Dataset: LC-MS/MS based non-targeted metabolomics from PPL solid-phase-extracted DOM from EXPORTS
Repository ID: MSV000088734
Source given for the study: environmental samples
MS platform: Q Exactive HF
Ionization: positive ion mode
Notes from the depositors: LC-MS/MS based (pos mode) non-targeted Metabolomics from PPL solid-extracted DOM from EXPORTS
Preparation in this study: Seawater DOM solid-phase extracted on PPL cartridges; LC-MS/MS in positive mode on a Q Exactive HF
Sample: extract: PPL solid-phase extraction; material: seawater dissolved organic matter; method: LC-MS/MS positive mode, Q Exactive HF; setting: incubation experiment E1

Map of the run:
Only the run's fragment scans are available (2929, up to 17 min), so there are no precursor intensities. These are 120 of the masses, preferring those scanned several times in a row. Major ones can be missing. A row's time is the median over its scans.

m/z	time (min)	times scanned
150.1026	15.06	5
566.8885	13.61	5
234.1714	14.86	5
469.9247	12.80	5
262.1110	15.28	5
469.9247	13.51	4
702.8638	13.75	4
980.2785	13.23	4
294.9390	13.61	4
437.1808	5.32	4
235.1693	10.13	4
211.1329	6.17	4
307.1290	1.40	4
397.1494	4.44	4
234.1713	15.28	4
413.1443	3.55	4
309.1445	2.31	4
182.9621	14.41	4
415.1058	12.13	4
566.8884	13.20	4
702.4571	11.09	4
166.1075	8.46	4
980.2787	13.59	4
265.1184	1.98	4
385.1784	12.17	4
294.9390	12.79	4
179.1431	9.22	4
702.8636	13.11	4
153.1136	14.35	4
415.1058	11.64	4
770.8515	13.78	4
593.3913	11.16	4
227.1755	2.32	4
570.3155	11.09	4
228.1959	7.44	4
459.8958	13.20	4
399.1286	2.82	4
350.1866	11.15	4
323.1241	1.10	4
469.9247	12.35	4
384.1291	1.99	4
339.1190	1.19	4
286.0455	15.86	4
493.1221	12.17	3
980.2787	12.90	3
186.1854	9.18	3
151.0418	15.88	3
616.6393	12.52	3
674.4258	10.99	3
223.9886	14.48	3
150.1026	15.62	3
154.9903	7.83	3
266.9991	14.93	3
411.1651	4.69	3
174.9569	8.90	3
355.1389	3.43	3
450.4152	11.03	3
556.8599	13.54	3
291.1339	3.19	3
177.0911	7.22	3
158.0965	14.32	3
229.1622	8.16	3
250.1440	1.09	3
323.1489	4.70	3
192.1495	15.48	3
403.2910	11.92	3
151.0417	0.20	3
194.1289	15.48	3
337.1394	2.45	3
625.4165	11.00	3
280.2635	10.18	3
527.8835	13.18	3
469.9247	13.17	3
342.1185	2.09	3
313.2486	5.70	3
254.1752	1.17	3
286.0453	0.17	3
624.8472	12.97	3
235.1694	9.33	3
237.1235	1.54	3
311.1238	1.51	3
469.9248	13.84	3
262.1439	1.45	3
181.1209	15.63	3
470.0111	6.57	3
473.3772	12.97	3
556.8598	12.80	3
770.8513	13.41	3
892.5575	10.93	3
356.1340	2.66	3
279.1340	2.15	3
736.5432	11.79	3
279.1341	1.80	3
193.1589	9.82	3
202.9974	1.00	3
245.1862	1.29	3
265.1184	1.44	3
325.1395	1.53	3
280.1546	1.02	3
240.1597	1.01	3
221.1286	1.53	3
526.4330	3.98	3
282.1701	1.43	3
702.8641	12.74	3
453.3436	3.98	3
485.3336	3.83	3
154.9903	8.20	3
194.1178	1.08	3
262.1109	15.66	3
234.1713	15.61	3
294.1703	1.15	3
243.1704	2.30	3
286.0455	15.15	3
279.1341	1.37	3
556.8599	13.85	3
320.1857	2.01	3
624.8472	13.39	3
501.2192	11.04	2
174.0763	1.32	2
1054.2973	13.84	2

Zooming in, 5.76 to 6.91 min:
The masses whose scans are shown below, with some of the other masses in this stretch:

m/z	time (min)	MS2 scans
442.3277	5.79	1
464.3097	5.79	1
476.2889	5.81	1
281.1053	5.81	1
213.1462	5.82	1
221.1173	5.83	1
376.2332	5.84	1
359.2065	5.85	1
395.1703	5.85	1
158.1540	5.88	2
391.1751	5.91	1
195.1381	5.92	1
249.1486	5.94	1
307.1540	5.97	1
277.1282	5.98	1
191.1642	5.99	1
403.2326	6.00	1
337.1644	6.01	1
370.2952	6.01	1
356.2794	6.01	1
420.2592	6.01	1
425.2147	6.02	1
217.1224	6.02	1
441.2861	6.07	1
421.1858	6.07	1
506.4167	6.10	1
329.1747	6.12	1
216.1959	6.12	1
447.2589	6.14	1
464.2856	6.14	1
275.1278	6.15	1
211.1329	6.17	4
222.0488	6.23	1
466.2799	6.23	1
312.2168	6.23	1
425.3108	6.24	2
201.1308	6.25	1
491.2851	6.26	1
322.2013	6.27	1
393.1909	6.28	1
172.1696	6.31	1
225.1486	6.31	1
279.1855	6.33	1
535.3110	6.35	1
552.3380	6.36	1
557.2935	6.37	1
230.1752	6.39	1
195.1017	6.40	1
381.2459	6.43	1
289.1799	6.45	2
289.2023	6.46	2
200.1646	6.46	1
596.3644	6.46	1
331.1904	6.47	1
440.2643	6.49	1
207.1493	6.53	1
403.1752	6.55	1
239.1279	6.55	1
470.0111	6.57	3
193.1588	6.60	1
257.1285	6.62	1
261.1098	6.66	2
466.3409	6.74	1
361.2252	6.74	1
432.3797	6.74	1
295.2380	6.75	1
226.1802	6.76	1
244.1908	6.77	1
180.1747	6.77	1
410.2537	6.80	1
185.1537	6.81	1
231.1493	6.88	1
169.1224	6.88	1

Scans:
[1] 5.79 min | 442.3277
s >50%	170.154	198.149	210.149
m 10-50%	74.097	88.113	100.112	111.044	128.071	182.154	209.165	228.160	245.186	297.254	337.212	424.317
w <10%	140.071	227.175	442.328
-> The ion is C23H44N3O5+.
Fragment ions:
  442.328 precursor
  424.317 C23H42N3O4+ (H2O lost)
  297.254 C17H33N2O2+
  245.186 C12H25N2O3+
  228.160 C12H22NO3+
  227.175 C12H23N2O2+
  210.149 C12H20NO2+
  209.165 C12H21N2O+
  198.149 C11H20NO2+
  182.154 C11H20NO+
  170.154 C10H20NO+
  140.071 C7H10NO2+
  128.071 C6H10NO2+
  111.044 C6H7O2+
  100.112 C6H14N+
  88.113 C5H14N+
  74.097 C4H12N+

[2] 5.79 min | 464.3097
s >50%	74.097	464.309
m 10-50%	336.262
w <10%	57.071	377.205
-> Likely formula C23H43N3O5 ([M+Na]+, ion C23H43N3NaO5+). This ion alone may not settle the call.
Fragment ions:
  464.309 precursor
  336.262 C17H35N3NaO2+
  74.097 C4H12N+
  57.071 C4H9+

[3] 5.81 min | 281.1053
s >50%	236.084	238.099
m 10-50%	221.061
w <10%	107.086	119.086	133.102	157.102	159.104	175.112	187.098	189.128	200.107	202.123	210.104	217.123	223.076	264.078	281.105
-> Tentative composition C14H18ClN2O2+.
Fragment ions:
  281.105 precursor
  238.099 C13H17ClNO+ (HNCO lost)
  236.084 C13H15ClNO+ (CH3NO lost)
  221.061 C12H12ClNO+•
  217.123 C14H17O2+ (HClN2 lost)
  210.104 C12H17ClN+ (C2HNO2 lost)
  202.123 C13H16NO+ (CH2ClNO lost)
  200.107 C13H14NO+ (CH4ClNO lost)
  133.102 C10H13+

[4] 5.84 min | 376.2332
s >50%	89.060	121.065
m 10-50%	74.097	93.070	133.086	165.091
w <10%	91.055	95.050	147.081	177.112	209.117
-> The ion is C18H34NO7+. Class: Phenol ethers.
Fragment ions:
  165.091 C10H13O2+
  147.081 C10H11O+
  133.086 C6H13O3+
  121.065 C8H9O+
  93.070 C7H9+
  89.060 C4H9O2+

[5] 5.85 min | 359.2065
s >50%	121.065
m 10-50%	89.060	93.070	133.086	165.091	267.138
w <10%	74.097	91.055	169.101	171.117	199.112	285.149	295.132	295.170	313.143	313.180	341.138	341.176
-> Likely formula C18H30O7 ([M+H]+, ion C18H31O7+).
Structure candidates for C18H30O7 [M+H]+, most likely first:
  OCCOCCOCCOCCOCCOCCOc1ccccc1 0.44
  none of these 0.56
Fragment ions:
  171.117 C13H15+
  169.101 C13H13+
  165.091 C10H13O2+
  133.086 C6H13O3+
  121.065 C8H9O+
  93.070 C7H9+
  91.055 C7H7+
  89.060 C4H9O2+

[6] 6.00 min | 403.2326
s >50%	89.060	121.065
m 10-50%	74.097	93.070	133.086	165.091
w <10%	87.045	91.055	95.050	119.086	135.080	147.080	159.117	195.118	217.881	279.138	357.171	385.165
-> [M+H]+ of C20H34O8; best candidate, uncertain: OCCOCCOCCOCCOCCOCCOCCOc1ccccc1.
Structure candidates for C20H34O8 [M+H]+, most likely first:
  OCCOCCOCCOCCOCCOCCOCCOc1ccccc1 0.69
  none of these 0.31
Fragment ions:
  165.091 C10H13O2+
  147.080 C10H11O+
  133.086 C6H13O3+
  121.065 C8H9O+
  119.086 C9H11+
  95.050 C6H7O+
  93.070 C7H9+
  91.055 C7H7+
  89.060 C4H9O2+

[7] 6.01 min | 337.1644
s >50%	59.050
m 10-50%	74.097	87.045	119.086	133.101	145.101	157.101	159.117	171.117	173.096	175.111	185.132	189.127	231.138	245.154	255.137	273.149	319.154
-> Likely formula C18H24O6 ([M+H]+, ion C18H25O6+).
Fragment ions:
  319.154 C18H23O5+ (H2O lost)
  273.149 C17H21O3+ (CH2O2 + H2O lost)
  245.154 C16H21O2+ (C2H4O4 lost)
  189.127 C13H17O+
  185.132 C14H17+
  173.096 C12H13O+
  171.117 C13H15+
  159.117 C12H15+
  157.101 C12H13+
  145.101 C11H13+
  133.101 C10H13+
  119.086 C9H11+
  87.045 C4H7O2+
  59.050 C3H7O+

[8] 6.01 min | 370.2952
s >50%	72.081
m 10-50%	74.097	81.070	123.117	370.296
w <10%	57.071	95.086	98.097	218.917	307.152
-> Tentative: Methyl 1,2,2,6,6-pentamethyl-4-piperidinyl sebacate (C21H39NO4, [M+H]+), COC(=O)CCCCCCCCC(=O)OC1CC(C)(C)N(C)C(C)(C)C1, or a close isomer.
Fragment ions:
  370.296 precursor
  123.117 C9H15+
  98.097 C6H12N+
  95.086 C7H11+
  81.070 C6H9+
  72.081 C4H10N+
  57.071 C4H9+

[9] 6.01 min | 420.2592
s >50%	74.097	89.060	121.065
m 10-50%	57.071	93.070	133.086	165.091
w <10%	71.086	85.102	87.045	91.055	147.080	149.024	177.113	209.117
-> Appears at about the same time as scan 6, and the two masses fit one molecule, C20H34O8, as [M+H]+ there and [M+NH4]+ here. The ion is then C20H38NO8+.
Fragment ions:
  209.117 C12H17O3+
  177.113 C8H17O4+
  165.091 C10H13O2+
  147.080 C10H11O+
  133.086 C6H13O3+
  121.065 C8H9O+
  93.070 C7H9+
  89.060 C4H9O2+
  87.045 C4H7O2+
  85.102 C6H13+
  71.086 C5H11+
  57.071 C4H9+

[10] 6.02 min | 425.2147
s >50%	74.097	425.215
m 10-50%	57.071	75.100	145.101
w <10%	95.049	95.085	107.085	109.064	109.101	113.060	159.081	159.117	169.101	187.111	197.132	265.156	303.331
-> Comes out with scan 6, and the two masses fit one molecule, C20H34O8, as [M+H]+ there and [M+Na]+ here. So this ion is probably C20H34NaO8+.

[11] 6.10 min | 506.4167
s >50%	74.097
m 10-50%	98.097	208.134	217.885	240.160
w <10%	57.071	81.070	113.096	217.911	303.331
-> Small ions: 98.097 C6H12N+, 81.070 C6H9+, 74.097 C4H12N+.

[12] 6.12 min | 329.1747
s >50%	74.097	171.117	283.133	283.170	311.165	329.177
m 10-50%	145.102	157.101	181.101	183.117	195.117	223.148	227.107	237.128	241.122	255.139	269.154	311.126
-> The ion is C20H25O4+.
Fragment ions:
  329.177 precursor
  311.165 C20H23O3+ (H2O lost)
  283.170 C19H23O2+ (CH2O2 lost)
  283.133 C18H19O3+ (C2H6O lost)
  269.154 C18H21O2+ (C2H4O2 lost)
  255.139 C17H19O2+ (C3H6O2 lost)
  241.122 C16H17O2+ (C4H8O2 lost)
  237.128 C17H17O+ (C3H8O3 lost)
  227.107 C15H15O2+
  223.148 C17H19+
  195.117 C15H15+
  183.117 C14H15+
  181.101 C14H13+
  171.117 C13H15+
  157.101 C12H13+
  145.102 C11H13+

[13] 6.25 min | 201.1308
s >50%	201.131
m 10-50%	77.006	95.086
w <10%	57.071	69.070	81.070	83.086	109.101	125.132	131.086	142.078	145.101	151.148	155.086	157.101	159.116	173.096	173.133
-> The ion is C11H21OS+.
Fragment ions:
  201.131 precursor
  151.148 C11H19+ (H2OS lost)
  125.132 C9H17+ (C2H4OS lost)
  109.101 C8H13+ (C3H8OS lost)
  95.086 C7H11+
  83.086 C6H11+
  81.070 C6H9+
  77.006 C2H5OS+
  69.070 C5H9+
  57.071 C4H9+

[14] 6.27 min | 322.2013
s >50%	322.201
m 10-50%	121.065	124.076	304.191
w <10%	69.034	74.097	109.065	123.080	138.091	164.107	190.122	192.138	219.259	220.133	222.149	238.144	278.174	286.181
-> The ion is C18H28NO4+.
Fragment ions:
  322.201 precursor
  304.191 C18H26NO3+ (H2O lost)
  286.181 C18H24NO2+ (2 H2O lost)
  238.144 C13H20NO3+ (C5H8O lost)
  222.149 C13H20NO2+
  220.133 C13H18NO2+
  192.138 C12H18NO+
  190.122 C12H16NO+
  164.107 C10H14NO+
  138.091 C8H12NO+
  124.076 C7H10NO+
  123.080 C8H11O+
  121.065 C8H9O+
  109.065 C7H9O+
  74.097 C4H12N+
  69.034 C4H5O+

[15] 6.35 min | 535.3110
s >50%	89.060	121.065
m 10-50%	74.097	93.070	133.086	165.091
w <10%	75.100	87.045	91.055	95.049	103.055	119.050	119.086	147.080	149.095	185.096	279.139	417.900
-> [M+H]+ of C26H46O11; best candidate, uncertain: OCCOCCOCCOCCOCCOCCOCCOCCOCCOCCOc1ccccc1.
Structure candidates for C26H46O11 [M+H]+, most likely first:
  OCCOCCOCCOCCOCCOCCOCCOCCOCCOCCOc1ccccc1 0.69
  none of these 0.31
Fragment ions:
  279.139 C19H19O2+
  185.096 C13H13O+
  165.091 C10H13O2+
  147.080 C10H11O+
  133.086 C6H13O3+
  121.065 C8H9O+
  119.086 C9H11+
  119.050 C8H7O+
  103.055 C8H7+
  95.049 C6H7O+
  93.070 C7H9+
  91.055 C7H7+
  89.060 C4H9O2+
  87.045 C4H7O2+

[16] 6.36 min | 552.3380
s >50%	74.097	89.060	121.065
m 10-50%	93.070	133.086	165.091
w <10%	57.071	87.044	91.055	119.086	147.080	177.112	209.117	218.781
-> Comes out with scan 15, and the two masses fit one molecule, C26H46O11, as [M+H]+ there and [M+NH4]+ here. So this ion is probably C26H50NO11+.
Fragment ions:
  177.112 C8H17O4+
  165.091 C10H13O2+
  147.080 C10H11O+
  133.086 C6H13O3+
  121.065 C8H9O+
  93.070 C7H9+
  91.055 C7H7+
  89.060 C4H9O2+
  87.044 C4H7O2+
  57.071 C4H9+

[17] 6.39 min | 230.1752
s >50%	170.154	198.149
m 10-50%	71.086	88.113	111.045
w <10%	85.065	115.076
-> Likely formula C12H23NO3 ([M+H]+, ion C12H24NO3+). Class: Fatty Acyls.
Fragment ions:
  198.149 C11H20NO2+ (CH4O lost)
  170.154 C10H20NO+ (C2H4O2 lost)
  115.076 C6H11O2+
  111.045 C6H7O2+
  88.113 C5H14N+
  85.065 C5H9O+
  71.086 C5H11+

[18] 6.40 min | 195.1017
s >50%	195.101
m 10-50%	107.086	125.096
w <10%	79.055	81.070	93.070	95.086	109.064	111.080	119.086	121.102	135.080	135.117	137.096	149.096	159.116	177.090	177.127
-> The ion is C11H15O3+.
Fragment ions:
  195.101 precursor
  149.096 C10H13O+ (CH2O2 lost)
  137.096 C9H13O+ (C2H2O2 lost)
  135.080 C9H11O+ (C2H4O2 lost)
  125.096 C8H13O+ (C3H2O2 lost)
  121.102 C9H13+ (C2H2O3 lost)
  119.086 C9H11+ (C2H4O3 lost)
  111.080 C7H11O+ (C4H4O2 lost)
  109.064 C7H9O+ (C4H6O2 lost)
  107.086 C8H11+ (C3H4O3 lost)
  95.086 C7H11+
  93.070 C7H9+
  81.070 C6H9+
  79.055 C6H7+

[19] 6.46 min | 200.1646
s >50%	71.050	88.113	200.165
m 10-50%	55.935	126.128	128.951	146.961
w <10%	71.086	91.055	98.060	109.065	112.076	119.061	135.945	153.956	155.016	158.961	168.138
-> Likely formula C11H21NO2 ([M+H]+, ion C11H22NO2+).
Fragment ions:
  200.165 precursor
  168.138 C10H18NO+ (CH4O lost)
  126.128 C8H16N+ (C3H6O2 lost)
  112.076 C6H10NO+ (C5H12O lost)
  109.065 C7H9O+
  98.060 C5H8NO+
  91.055 C7H7+
  88.113 C5H14N+
  71.086 C5H11+
  71.050 C4H7O+

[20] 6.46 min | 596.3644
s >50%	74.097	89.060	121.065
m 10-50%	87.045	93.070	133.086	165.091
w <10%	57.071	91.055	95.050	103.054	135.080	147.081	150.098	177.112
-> The ion is C28H54NO12+. Class: Phenol ethers.
Fragment ions:
  177.112 C8H17O4+
  165.091 C10H13O2+
  147.081 C10H11O+
  135.080 C9H11O+
  133.086 C6H13O3+
  121.065 C8H9O+
  95.050 C6H7O+
  93.070 C7H9+
  91.055 C7H7+
  89.060 C4H9O2+
  87.045 C4H7O2+
  57.071 C4H9+

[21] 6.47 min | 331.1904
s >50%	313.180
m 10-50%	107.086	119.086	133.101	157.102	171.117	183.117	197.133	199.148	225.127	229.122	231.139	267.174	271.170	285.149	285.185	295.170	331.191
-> The ion is C20H27O4+.
Fragment ions:
  331.191 precursor
  313.180 C20H25O3+ (H2O lost)
  295.170 C20H23O2+ (2 H2O lost)
  285.185 C19H25O2+ (CH2O2 lost)
  285.149 C18H21O3+ (C2H6O lost)
  271.170 C18H23O2+ (C2H4O2 lost)
  267.174 C19H23O+ (CH2O2 + H2O lost)
  231.139 C15H19O2+
  199.148 C15H19+
  197.133 C15H17+
  183.117 C14H15+
  171.117 C13H15+
  157.102 C12H13+
  133.101 C10H13+
  119.086 C9H11+
  107.086 C8H11+

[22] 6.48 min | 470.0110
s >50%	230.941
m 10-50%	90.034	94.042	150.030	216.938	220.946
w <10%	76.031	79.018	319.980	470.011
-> [M]+ of Iodonitrotetrazolium (C19H13IN5O2); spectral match. O=[N+]([O-])c1ccc(-[n+]2nc(-c3ccccc3)nn2-c2ccc(I)cc2)cc1

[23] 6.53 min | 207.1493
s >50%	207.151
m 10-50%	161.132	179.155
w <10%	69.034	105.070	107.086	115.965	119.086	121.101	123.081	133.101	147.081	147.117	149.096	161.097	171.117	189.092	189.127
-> Tentative composition C12H19N2O+. May be an in-source fragment.
Fragment ions:
  207.151 precursor
  179.155 C11H19N2+ (CO lost)
  161.097 C11H13O+ (CH6N2 lost)
  149.096 C10H13O+ (C2H6N2 lost)
  147.117 C11H15+ (CH4N2O lost)
  147.081 C10H11O+ (C2H8N2 lost)
  133.101 C10H13+ (C2H6N2O lost)
  123.081 C8H11O+ (C4H8N2 lost)
  121.101 C9H13+ (C3H6N2O lost)
  119.086 C9H11+ (C3H8N2O lost)
  107.086 C8H11+
  105.070 C8H9+
  69.034 C4H5O+

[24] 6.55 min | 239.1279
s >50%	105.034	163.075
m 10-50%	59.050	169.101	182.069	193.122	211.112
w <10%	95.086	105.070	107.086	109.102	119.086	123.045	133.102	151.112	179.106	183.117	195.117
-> Likely formula C13H18O4 ([M+H]+, ion C13H19O4+). Class: Benzene and substituted derivatives.
Fragment ions:
  193.122 C12H17O2+ (CH2O2 lost)
  179.106 C11H15O2+ (C2H4O2 lost)
  163.075 C10H11O2+ (C3H8O2 lost)
  151.112 C10H15O+ (C3H4O3 lost)
  133.102 C10H13+
  123.045 C7H7O2+
  119.086 C9H11+
  109.102 C8H13+
  107.086 C8H11+
  105.070 C8H9+
  105.034 C7H5O+
  95.086 C7H11+
  59.050 C3H7O+

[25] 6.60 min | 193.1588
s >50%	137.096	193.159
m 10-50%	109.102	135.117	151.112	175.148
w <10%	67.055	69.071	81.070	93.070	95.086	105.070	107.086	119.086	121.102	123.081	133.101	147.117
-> Level 3: related to the [M+H]+ ion of Cashmeran, CC1C(C)(C)C2=C(C(=O)CCC2)C1(C)C, with -CH2 (-14.0157 Da). Formula C13H20O, [M+H]+. Reads as one CH2 fewer (demethylated form or lower homolog). The scaffold is a hypothesis.
Fragment ions:
  193.159 precursor
  175.148 C13H19+ (H2O lost)
  151.112 C10H15O+ (C3H6 lost)
  147.117 C11H15+ (C2H6O lost)
  137.096 C9H13O+ (C4H8 lost)
  135.117 C10H15+ (C3H6O lost)
  133.101 C10H13+ (C3H8O lost)
  123.081 C8H11O+ (C5H10 lost)
  121.102 C9H13+ (C4H8O lost)
  119.086 C9H11+ (C4H10O lost)
  109.102 C8H13+ (C5H8O lost)
  107.086 C8H11+ (C5H10O lost)
  105.070 C8H9+ (C5H12O lost)
  95.086 C7H11+ (C6H10O lost)
  93.070 C7H9+
  81.070 C6H9+
  69.071 C5H9+
  67.055 C5H7+

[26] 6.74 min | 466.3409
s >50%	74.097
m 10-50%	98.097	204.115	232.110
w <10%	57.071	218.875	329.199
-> Small ions: 98.097 C6H12N+, 74.097 C4H12N+.

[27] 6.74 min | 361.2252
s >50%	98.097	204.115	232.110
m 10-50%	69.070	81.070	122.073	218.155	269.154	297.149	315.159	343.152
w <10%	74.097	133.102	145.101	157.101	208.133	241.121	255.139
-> Small ions: 157.101 C12H13+, 145.101 C11H13+, 133.102 C10H13+, 98.097 C6H12N+, 81.070 C6H9+, 74.097 C4H12N+, 69.070 C5H9+.

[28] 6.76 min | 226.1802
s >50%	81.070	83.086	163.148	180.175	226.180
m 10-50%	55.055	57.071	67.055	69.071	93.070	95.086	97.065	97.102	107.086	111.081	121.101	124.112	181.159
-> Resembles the [M+H-H2O]+ spectrum of FA 13:1;O2 (m/z 227.1642); the precursor differs by +HN -O. Ion formula C13H24NO2+. Most simply O replaced by NH (such as acid to amide), position undetermined. The scaffold is a hypothesis.
Fragment ions:
  226.180 precursor
  181.159 C12H21O+ (CH3NO lost)
  180.175 C12H22N+ (CH2O2 lost)
  163.148 C12H19+ (CH5NO2 lost)
  124.112 C8H14N+
  121.101 C9H13+
  111.081 C7H11O+
  107.086 C8H11+
  97.102 C7H13+
  97.065 C6H9O+
  95.086 C7H11+
  93.070 C7H9+
  83.086 C6H11+
  81.070 C6H9+
  69.071 C5H9+
  67.055 C5H7+
  57.071 C4H9+
  55.055 C4H7+

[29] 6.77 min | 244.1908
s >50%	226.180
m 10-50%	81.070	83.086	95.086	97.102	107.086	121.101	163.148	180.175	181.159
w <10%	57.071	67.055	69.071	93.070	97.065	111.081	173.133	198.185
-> Likely formula C13H25NO3 ([M+H]+, ion C13H26NO3+).
Structure candidates for C13H25NO3 [M+H]+, most likely first:
  13-amino-13-oxotridecanoic acid, NC(=O)CCCCCCCCCCCC(=O)O (in silico) 0.21
  none of these 0.79
Fragment ions:
  226.180 C13H24NO2+ (H2O lost)
  198.185 C12H24NO+ (CH2O2 lost)
  181.159 C12H21O+ (CH5NO2 lost)
  180.175 C12H22N+ (CH2O2 + H2O lost)
  173.133 C13H17+
  163.148 C12H19+
  121.101 C9H13+
  111.081 C7H11O+
  107.086 C8H11+
  97.102 C7H13+
  97.065 C6H9O+
  95.086 C7H11+
  93.070 C7H9+
  83.086 C6H11+
  81.070 C6H9+
  69.071 C5H9+
  67.055 C5H7+
  57.071 C4H9+

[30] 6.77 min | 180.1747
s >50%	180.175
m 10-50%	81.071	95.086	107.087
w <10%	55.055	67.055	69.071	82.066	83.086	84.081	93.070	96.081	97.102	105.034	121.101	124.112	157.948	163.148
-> The ion is C12H22N+.
Fragment ions:
  180.175 precursor
  163.148 C12H19+ (NH3 lost)
  124.112 C8H14N+ (C4H8 lost)
  121.101 C9H13+ (C3H9N lost)
  107.087 C8H11+ (C4H11N lost)
  97.102 C7H13+ (C5H9N lost)
  96.081 C6H10N+ (C6H12 lost)
  95.086 C7H11+ (C5H11N lost)
  93.070 C7H9+ (C5H13N lost)
  84.081 C5H10N+ (C7H12 lost)
  83.086 C6H11+ (C6H11N lost)
  82.066 C5H8N+ (C7H14 lost)
  81.071 C6H9+ (C6H13N lost)
  69.071 C5H9+
  67.055 C5H7+
  55.055 C4H7+

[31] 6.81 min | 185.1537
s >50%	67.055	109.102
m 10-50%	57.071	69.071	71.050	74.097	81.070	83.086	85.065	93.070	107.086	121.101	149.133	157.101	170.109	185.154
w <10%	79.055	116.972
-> Likely formula C11H20O2 ([M+H]+, ion C11H21O2+).
Fragment ions:
  185.154 precursor
  149.133 C11H17+ (2 H2O lost)
  121.101 C9H13+
  109.102 C8H13+ (C3H8O2 lost)
  107.086 C8H11+
  93.070 C7H9+
  85.065 C5H9O+
  83.086 C6H11+
  81.070 C6H9+
  79.055 C6H7+
  71.050 C4H7O+
  69.071 C5H9+
  67.055 C5H7+
  57.071 C4H9+

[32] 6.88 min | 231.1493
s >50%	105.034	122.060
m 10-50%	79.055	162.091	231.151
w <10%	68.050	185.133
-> Likely formula C14H18N2O ([M+H]+, ion C14H19N2O+).
Fragment ions:
  231.151 precursor
  162.091 C10H12NO+ (C4H7N lost)
  122.060 C7H8NO+
  105.034 C7H5O+
  79.055 C6H7+
  68.050 C4H6N+

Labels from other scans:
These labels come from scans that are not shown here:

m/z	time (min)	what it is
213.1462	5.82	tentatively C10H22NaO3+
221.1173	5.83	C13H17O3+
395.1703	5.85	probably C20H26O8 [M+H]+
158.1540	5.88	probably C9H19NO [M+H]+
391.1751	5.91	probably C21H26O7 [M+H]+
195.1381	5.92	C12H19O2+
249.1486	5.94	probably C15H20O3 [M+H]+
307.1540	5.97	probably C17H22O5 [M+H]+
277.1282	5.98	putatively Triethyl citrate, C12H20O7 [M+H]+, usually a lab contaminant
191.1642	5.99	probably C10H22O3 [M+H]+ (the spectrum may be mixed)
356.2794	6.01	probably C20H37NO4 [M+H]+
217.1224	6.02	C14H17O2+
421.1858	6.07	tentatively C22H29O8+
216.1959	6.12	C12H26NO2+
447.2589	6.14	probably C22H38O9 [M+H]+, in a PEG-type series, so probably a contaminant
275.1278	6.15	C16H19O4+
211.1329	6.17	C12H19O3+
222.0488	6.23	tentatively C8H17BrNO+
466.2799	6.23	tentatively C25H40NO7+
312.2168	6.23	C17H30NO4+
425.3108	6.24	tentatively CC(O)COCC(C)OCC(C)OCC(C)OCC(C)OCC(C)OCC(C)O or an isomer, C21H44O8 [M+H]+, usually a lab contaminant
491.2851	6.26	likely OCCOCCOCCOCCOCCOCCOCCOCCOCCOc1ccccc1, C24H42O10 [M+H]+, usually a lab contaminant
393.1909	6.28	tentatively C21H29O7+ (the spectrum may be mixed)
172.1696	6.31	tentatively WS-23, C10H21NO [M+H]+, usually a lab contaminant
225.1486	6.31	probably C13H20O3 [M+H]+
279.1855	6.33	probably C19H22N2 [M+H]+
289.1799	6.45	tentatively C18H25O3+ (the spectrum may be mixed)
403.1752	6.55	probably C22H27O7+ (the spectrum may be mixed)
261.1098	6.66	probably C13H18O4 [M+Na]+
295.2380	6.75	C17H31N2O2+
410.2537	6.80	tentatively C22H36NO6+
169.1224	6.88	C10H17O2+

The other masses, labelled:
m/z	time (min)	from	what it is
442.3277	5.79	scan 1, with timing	probably [M+H]+ of the molecule that gives 464.3097 (C23H43N3O5)
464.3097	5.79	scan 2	probably C23H43N3O5 [M+Na]+
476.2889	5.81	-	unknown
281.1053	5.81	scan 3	tentatively C14H18ClN2O2+
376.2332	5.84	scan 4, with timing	probably [M+NH4]+ of the molecule that gives 359.2065 (C18H30O7), in a PEG-type series, so probably a contaminant
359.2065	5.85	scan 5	probably C18H30O7 [M+H]+, in a PEG-type series, so probably a contaminant
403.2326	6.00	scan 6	tentatively OCCOCCOCCOCCOCCOCCOCCOc1ccccc1, C20H34O8 [M+H]+, usually a lab contaminant
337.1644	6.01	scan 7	probably C18H24O6 [M+H]+
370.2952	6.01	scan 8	tentatively Methyl 1,2,2,6,6-pentamethyl-4-piperidinyl sebacate or an isomer, C21H39NO4 [M+H]+, usually a lab contaminant
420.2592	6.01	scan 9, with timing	probably [M+NH4]+ of the molecule that gives 403.2326 (tentatively OCCOCCOCCOCCOCCOCCOCCOc1ccccc1), usually a lab contaminant
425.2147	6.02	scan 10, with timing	probably [M+Na]+ of the molecule that gives 403.2326 (tentatively OCCOCCOCCOCCOCCOCCOCCOc1ccccc1), usually a lab contaminant
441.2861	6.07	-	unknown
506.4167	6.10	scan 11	unknown
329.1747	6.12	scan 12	C20H25O4+
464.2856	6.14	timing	probably [M+NH4]+ of the molecule that gives 447.2589 (C22H38O9), in a PEG-type series, so probably a contaminant
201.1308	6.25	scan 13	C11H21OS+
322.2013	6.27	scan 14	C18H28NO4+
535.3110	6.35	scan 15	tentatively OCCOCCOCCOCCOCCOCCOCCOCCOCCOCCOc1ccccc1, C26H46O11 [M+H]+, usually a lab contaminant
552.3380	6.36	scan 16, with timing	probably [M+NH4]+ of the molecule that gives 535.3110 (tentatively OCCOCCOCCOCCOCCOCCOCCOCCOCCOCCOc1ccccc1), usually a lab contaminant
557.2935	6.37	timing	probably [M+Na]+ of the molecule that gives 535.3110 (tentatively OCCOCCOCCOCCOCCOCCOCCOCCOCCOCCOc1ccccc1), usually a lab contaminant
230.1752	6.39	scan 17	probably C12H23NO3 [M+H]+
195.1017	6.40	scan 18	C11H15O3+
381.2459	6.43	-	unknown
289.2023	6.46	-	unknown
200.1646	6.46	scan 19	probably C11H21NO2 [M+H]+
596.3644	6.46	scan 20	C28H54NO12+, in a PEG-type series, so probably a contaminant
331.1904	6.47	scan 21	C20H27O4+
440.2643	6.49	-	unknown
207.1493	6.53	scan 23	tentatively C12H19N2O+
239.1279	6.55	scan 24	probably C13H18O4 [M+H]+
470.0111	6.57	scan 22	putatively Iodonitrotetrazolium, C19H13IN5O2 [M]+
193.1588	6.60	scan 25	probably C13H20O [M+H]+
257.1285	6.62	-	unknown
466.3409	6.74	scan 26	unknown
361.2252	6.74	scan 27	unknown
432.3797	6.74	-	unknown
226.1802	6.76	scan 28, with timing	probably [M+H-H2O]+ of the molecule that gives 244.1908 (C13H25NO3)
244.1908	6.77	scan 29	probably C13H25NO3 [M+H]+
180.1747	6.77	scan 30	C12H22N+
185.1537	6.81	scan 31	probably C11H20O2 [M+H]+
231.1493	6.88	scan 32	probably C14H18N2O [M+H]+

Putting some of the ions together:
- At 5.79 min, 2 masses probably come from one molecule, C23H43N3O5: 464.3097 [M+Na]+ and 442.3277 [M+H]+.
- At 5.85 min, 2 masses probably come from one molecule, C18H30O7, in a PEG-type series, so probably a contaminant: 359.2065 [M+H]+ and 376.2332 [M+NH4]+.
- At 6.00 min, 3 masses probably come from one molecule, tentatively OCCOCCOCCOCCOCCOCCOCCOc1ccccc1 (C20H34O8), usually a lab contaminant: 403.2326 [M+H]+, 425.2147 [M+Na]+ and 420.2592 [M+NH4]+.
- At 6.14 min, 2 masses probably come from one molecule, C22H38O9, in a PEG-type series, so probably a contaminant: 447.2589 [M+H]+ and 464.2856 [M+NH4]+.
- At 6.35 min, 3 masses probably come from one molecule, tentatively OCCOCCOCCOCCOCCOCCOCCOCCOCCOCCOc1ccccc1 (C26H46O11), usually a lab contaminant: 535.3110 [M+H]+, 557.2935 [M+Na]+ and 552.3380 [M+NH4]+.
- At 6.77 min, 2 masses probably come from one molecule, C13H25NO3: 244.1908 [M+H]+ and 226.1802 [M+H-H2O]+.